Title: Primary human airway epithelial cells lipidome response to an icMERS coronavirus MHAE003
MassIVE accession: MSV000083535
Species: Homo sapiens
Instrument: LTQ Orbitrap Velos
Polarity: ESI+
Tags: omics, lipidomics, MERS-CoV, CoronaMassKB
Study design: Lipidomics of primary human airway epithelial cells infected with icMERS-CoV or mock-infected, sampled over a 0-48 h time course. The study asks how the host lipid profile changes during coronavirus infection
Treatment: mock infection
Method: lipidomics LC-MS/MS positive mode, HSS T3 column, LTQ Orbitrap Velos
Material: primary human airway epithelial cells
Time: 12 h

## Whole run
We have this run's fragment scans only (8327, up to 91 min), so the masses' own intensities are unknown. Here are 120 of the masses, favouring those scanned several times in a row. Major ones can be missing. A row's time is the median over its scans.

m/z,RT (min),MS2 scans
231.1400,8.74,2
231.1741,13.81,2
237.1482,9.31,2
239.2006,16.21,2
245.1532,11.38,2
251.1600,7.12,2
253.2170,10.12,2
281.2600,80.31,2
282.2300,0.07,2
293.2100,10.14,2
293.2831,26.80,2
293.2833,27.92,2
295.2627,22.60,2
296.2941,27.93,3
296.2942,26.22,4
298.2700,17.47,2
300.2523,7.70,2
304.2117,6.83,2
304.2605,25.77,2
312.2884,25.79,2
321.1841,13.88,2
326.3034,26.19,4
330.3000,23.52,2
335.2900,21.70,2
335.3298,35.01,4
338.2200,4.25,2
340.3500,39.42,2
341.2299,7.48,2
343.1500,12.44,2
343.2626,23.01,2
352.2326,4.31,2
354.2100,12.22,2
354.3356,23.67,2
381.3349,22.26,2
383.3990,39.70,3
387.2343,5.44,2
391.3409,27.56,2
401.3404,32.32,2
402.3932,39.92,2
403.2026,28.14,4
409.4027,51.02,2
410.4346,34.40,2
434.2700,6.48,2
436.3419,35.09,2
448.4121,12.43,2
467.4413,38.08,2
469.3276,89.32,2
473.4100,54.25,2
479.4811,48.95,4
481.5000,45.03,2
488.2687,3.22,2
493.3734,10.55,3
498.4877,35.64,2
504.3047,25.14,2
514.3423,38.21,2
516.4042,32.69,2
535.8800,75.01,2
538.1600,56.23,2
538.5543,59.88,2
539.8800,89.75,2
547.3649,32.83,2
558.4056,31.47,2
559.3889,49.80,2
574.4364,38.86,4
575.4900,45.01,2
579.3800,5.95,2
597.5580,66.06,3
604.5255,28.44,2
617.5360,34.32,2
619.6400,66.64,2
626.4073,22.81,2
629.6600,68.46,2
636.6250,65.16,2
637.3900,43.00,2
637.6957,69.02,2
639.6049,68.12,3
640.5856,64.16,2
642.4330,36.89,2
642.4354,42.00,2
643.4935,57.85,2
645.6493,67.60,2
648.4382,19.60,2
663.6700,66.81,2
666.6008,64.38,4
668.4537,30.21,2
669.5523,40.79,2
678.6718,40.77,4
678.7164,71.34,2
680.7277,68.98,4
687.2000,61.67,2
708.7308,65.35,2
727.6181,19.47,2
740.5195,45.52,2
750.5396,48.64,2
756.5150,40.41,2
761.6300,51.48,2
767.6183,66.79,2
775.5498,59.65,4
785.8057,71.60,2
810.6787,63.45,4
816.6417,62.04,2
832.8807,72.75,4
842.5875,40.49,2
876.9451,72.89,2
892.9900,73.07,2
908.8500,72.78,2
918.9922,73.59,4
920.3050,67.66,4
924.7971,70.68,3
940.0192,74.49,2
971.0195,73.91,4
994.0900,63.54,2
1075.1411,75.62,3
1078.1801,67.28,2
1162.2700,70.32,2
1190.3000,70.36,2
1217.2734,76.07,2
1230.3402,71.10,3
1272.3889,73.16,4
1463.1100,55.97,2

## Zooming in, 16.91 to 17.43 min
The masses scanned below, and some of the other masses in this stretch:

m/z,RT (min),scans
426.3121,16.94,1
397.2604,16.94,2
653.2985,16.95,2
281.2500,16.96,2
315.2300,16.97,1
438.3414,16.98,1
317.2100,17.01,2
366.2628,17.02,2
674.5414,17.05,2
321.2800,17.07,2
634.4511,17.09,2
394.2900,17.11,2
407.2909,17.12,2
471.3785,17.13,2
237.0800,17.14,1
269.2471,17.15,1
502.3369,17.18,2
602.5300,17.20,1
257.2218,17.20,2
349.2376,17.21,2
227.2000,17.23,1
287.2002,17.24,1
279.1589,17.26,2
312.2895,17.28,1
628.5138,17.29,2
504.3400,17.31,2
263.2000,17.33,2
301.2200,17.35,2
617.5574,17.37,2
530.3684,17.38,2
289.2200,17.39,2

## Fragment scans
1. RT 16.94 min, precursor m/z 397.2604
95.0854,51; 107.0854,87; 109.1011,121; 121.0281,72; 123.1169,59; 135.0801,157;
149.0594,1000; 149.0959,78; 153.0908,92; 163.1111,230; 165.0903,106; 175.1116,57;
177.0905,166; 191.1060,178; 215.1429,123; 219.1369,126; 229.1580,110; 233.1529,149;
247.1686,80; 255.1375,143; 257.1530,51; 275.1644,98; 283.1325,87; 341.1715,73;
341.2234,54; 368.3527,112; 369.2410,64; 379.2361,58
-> Fragments with one fitting formula: 123.1169 C9H15+, 109.1011 C8H13+, 107.0854 C8H11+, 95.0854 C7H11+.

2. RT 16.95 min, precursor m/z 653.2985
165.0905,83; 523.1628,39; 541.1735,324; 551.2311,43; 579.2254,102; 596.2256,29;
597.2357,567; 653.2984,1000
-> Mass differences fit C4H8 to 597.2357. Ranked ion formulas (unconfirmed): C40H42N2NaO5+, score 0.32; C42H41N2O5+, score 0.11.

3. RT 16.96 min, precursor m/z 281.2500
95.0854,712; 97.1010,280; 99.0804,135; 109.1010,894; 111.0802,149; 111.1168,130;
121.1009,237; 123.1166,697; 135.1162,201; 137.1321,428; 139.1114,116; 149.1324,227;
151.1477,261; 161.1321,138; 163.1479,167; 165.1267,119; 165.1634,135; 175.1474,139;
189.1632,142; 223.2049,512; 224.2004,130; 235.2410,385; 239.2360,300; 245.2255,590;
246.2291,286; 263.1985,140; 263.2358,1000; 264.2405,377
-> No confident match or formula.

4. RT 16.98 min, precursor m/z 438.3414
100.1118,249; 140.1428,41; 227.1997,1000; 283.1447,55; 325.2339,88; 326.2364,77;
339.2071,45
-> The ion is C22H48NO7+.
Assigned peaks: 227.1997 C14H27O2+

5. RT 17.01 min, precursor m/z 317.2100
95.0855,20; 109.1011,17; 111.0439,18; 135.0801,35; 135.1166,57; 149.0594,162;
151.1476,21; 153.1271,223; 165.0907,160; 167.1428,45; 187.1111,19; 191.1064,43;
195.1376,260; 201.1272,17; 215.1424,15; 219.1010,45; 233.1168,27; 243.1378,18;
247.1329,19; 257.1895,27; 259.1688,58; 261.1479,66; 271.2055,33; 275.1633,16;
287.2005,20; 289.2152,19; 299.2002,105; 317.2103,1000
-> The ion is C20H29O3+.
Assigned peaks: 95.0855 C7H11+; 109.1011 C8H13+; 111.0439 C6H7O2+; 135.0801 C9H11O+; 135.1166 C10H15+; 149.0594 C9H9O2+; 151.1476 C11H19+; 153.1271 C10H17O+; 165.0907 C10H13O2+; 167.1428 C11H19O+; 187.1111 C13H15O+; 191.1064 C12H15O2+; 195.1376 C12H19O2+; 201.1272 C14H17O+; 215.1424 C15H19O+; 219.1010 C13H15O3+; 233.1168 C14H17O3+; 243.1378 C16H19O2+; 247.1329 C15H19O3+; 257.1895 C18H25O+; 259.1688 C17H23O2+; 261.1479 C16H21O3+; 271.2055 C19H27O+; 275.1633 C17H23O3+; 287.2005 C19H27O2+; 289.2152 C19H29O2+; 299.2002 C20H27O2+; 317.2103 precursor

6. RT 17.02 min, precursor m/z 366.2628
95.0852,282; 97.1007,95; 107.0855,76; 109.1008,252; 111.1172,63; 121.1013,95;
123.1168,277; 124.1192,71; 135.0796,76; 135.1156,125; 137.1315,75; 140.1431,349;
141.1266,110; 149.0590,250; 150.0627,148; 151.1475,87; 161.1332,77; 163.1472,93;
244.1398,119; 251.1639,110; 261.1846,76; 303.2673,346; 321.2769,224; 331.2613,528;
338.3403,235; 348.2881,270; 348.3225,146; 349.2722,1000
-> Best ion formula, uncertain: C21H36NO4+. A better scan would help confirm this.

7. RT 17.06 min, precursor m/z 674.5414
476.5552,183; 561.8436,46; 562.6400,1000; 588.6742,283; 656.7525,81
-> Likely inorganic or metal-containing ion.

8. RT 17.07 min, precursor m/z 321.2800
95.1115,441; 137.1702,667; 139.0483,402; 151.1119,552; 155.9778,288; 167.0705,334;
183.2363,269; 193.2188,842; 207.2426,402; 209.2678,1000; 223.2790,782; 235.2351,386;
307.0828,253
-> Best ion formula, uncertain: C21H37O2+. A better scan would help confirm this. Some main peaks are unassigned, so the spectrum may be mixed.

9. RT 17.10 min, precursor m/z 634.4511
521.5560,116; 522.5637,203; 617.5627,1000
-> The ion is C33H64NO10+. A better scan would help confirm this. Some main peaks are unassigned, so the spectrum may be mixed.

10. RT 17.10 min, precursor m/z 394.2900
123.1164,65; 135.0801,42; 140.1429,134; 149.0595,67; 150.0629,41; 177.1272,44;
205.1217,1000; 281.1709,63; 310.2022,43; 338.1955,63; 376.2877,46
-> Fragments with one fitting formula: 140.1429 C9H18N+, 123.1164 C9H15+.

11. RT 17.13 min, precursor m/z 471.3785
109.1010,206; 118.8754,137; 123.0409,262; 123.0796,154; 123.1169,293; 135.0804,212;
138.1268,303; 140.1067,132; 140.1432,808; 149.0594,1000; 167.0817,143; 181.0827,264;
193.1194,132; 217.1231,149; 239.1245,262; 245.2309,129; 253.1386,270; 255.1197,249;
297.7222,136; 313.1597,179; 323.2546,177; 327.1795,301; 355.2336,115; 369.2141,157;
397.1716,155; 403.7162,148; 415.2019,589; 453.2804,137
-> Fragments with one fitting formula: 140.1432 C9H18N+, 138.1268 C9H16N+, 135.0804 C9H11O+, 123.1169 C9H15+, 109.1010 C8H13+.

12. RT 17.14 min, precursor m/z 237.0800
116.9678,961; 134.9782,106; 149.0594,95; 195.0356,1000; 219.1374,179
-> Likely inorganic or metal-containing ion.

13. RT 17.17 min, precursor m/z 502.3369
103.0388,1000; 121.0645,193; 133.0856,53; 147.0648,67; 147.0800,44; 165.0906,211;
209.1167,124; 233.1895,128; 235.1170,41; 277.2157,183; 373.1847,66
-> Tentatively CC(C)(C)CC(C)(C)c1ccc(OCCOCCOCCOCCOCCOCC(=O)O)cc1 (C26H44O8, [M+NH4]+).
Structure candidates for C26H44O8 [M+NH4]+, most likely first: CC(C)(C)CC(C)(C)c1ccc(OCCOCCOCCOCCOCCOCC(=O)O)cc1: 0.68; CCCCCC(C)(C)c1ccc(OCCOCCOCCOCCOCCOCC(=O)O)cc1: 0.05; CCCCCCCCc1ccc(OCCOCCOCCOCCOCCOCC(=O)O)cc1: 0.04; none of these: 0.23
Assigned peaks: 103.0388 C4H7O3+; 121.0645 C8H9O+; 133.0856 C6H13O3+; 147.0648 C6H11O4+; 147.0800 C10H11O+; 165.0906 C10H13O2+; 209.1167 C12H17O3+; 233.1895 C16H25O+; 235.1170 C10H19O6+; 277.2157 C18H29O2+; 373.1847 C18H29O8+

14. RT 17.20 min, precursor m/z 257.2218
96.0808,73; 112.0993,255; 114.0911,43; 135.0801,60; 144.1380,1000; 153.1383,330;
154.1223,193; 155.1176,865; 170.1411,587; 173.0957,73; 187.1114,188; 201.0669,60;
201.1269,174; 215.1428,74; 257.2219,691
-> Fragments with one fitting formula: 153.1383 C9H17N2+, 96.0808 C6H10N+. Ranked ion formulas (unconfirmed): C14H29N2O2+, score 0.30.

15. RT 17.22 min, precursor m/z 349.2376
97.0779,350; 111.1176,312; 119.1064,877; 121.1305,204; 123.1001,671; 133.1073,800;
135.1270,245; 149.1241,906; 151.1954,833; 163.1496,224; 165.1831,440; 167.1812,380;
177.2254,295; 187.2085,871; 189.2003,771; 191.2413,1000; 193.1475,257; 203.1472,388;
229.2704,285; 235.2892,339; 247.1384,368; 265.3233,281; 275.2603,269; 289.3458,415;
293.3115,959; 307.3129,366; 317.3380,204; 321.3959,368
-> Best ion formula, uncertain: C21H33O4+. A better scan would help confirm this. Some main peaks are unassigned, so the spectrum may be mixed.

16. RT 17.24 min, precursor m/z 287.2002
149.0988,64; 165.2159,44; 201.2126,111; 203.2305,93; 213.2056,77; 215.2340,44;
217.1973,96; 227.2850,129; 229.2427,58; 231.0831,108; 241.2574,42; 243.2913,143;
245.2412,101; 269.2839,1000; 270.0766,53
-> Best ion formula, uncertain: C19H27O2+. A better scan would help confirm this. Some main peaks are unassigned, so the spectrum may be mixed.

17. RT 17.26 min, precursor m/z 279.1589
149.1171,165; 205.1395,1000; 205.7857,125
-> The ion is C16H23O4+. A better scan would help confirm this. Some main peaks are unassigned, so the spectrum may be mixed.

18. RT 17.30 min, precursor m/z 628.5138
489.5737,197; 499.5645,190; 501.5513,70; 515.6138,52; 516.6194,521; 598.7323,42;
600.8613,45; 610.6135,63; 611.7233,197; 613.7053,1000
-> Likely inorganic or metal-containing ion.

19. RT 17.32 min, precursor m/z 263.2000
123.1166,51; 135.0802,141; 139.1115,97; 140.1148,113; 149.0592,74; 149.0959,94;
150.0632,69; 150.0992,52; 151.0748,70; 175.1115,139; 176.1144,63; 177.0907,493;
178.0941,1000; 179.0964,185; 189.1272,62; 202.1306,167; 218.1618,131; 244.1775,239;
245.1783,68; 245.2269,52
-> Best ion formula, uncertain: C17H27O2+.

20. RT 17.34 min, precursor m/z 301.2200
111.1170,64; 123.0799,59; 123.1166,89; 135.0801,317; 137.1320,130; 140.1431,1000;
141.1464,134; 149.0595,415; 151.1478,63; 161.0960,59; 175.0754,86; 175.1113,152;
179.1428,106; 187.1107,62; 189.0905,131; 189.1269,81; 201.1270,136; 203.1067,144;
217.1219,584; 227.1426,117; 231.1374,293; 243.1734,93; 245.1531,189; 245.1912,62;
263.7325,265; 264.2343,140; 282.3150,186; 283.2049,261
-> Fragments with one fitting formula: 151.1478 C11H19+, 137.1320 C10H17+, 123.1166 C9H15+, 111.1170 C8H15+.

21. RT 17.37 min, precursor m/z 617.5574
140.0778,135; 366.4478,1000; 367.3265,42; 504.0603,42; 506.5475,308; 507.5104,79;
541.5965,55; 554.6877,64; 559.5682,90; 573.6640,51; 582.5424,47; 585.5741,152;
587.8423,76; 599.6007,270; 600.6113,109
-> Likely inorganic or metal-containing ion.

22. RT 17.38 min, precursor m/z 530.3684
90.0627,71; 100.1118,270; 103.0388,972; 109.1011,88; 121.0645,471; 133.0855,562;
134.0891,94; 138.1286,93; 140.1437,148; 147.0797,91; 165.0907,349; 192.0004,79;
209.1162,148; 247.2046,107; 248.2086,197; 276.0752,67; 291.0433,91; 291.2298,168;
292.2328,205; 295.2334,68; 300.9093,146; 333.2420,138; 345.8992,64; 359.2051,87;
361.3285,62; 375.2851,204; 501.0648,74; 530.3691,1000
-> Fragments with one fitting formula: 140.1437 C9H18N+, 109.1011 C8H13+, 103.0388 C4H7O3+, 100.1118 C6H14N+.

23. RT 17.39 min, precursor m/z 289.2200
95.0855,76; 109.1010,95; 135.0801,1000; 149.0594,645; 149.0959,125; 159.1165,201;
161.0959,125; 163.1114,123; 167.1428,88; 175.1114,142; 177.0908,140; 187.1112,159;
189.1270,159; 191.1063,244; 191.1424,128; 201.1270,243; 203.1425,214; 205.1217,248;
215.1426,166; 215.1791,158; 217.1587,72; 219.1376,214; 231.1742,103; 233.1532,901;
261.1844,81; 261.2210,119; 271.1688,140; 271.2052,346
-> Unknown.

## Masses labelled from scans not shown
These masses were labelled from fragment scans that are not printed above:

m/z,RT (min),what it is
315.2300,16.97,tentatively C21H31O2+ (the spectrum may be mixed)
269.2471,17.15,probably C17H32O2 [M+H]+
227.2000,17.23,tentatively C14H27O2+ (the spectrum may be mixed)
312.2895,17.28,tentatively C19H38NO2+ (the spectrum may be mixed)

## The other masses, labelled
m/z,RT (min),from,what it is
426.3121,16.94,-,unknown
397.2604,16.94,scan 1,unknown
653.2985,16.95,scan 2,unknown
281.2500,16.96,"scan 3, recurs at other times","unknown (perhaps background, or a peak's tail)"
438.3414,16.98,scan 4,C22H48NO7+
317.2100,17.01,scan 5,C20H29O3+
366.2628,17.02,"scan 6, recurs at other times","tentatively C21H36NO4+ (perhaps background, or a peak's tail)"
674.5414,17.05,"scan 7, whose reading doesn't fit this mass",unknown
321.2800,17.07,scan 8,tentatively C21H37O2+ (the spectrum may be mixed)
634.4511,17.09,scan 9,probably C33H64NO10+ (the spectrum may be mixed)
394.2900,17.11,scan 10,unknown
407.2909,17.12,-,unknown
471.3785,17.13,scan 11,unknown
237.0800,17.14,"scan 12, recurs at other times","probably an inorganic or metal-containing ion (perhaps background, or a peak's tail)"
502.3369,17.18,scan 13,"tentatively CC(C)(C)CC(C)(C)c1ccc(OCCOCCOCCOCCOCCOCC(=O)O)cc1, C26H44O8 [M+NH4]+, usually a lab contaminant"
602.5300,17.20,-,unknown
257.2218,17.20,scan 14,unknown
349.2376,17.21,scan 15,tentatively C21H33O4+ (the spectrum may be mixed)
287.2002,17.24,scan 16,tentatively C19H27O2+ (the spectrum may be mixed)
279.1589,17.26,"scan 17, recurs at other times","probably C16H23O4+ (the spectrum may be mixed) (perhaps background, or a peak's tail)"
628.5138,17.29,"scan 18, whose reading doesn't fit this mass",unknown
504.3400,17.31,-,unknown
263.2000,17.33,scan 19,tentatively C17H27O2+
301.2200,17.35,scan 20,unknown
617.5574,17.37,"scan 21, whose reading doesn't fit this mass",unknown
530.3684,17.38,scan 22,unknown
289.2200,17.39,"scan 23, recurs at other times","unknown (perhaps background, or a peak's tail)"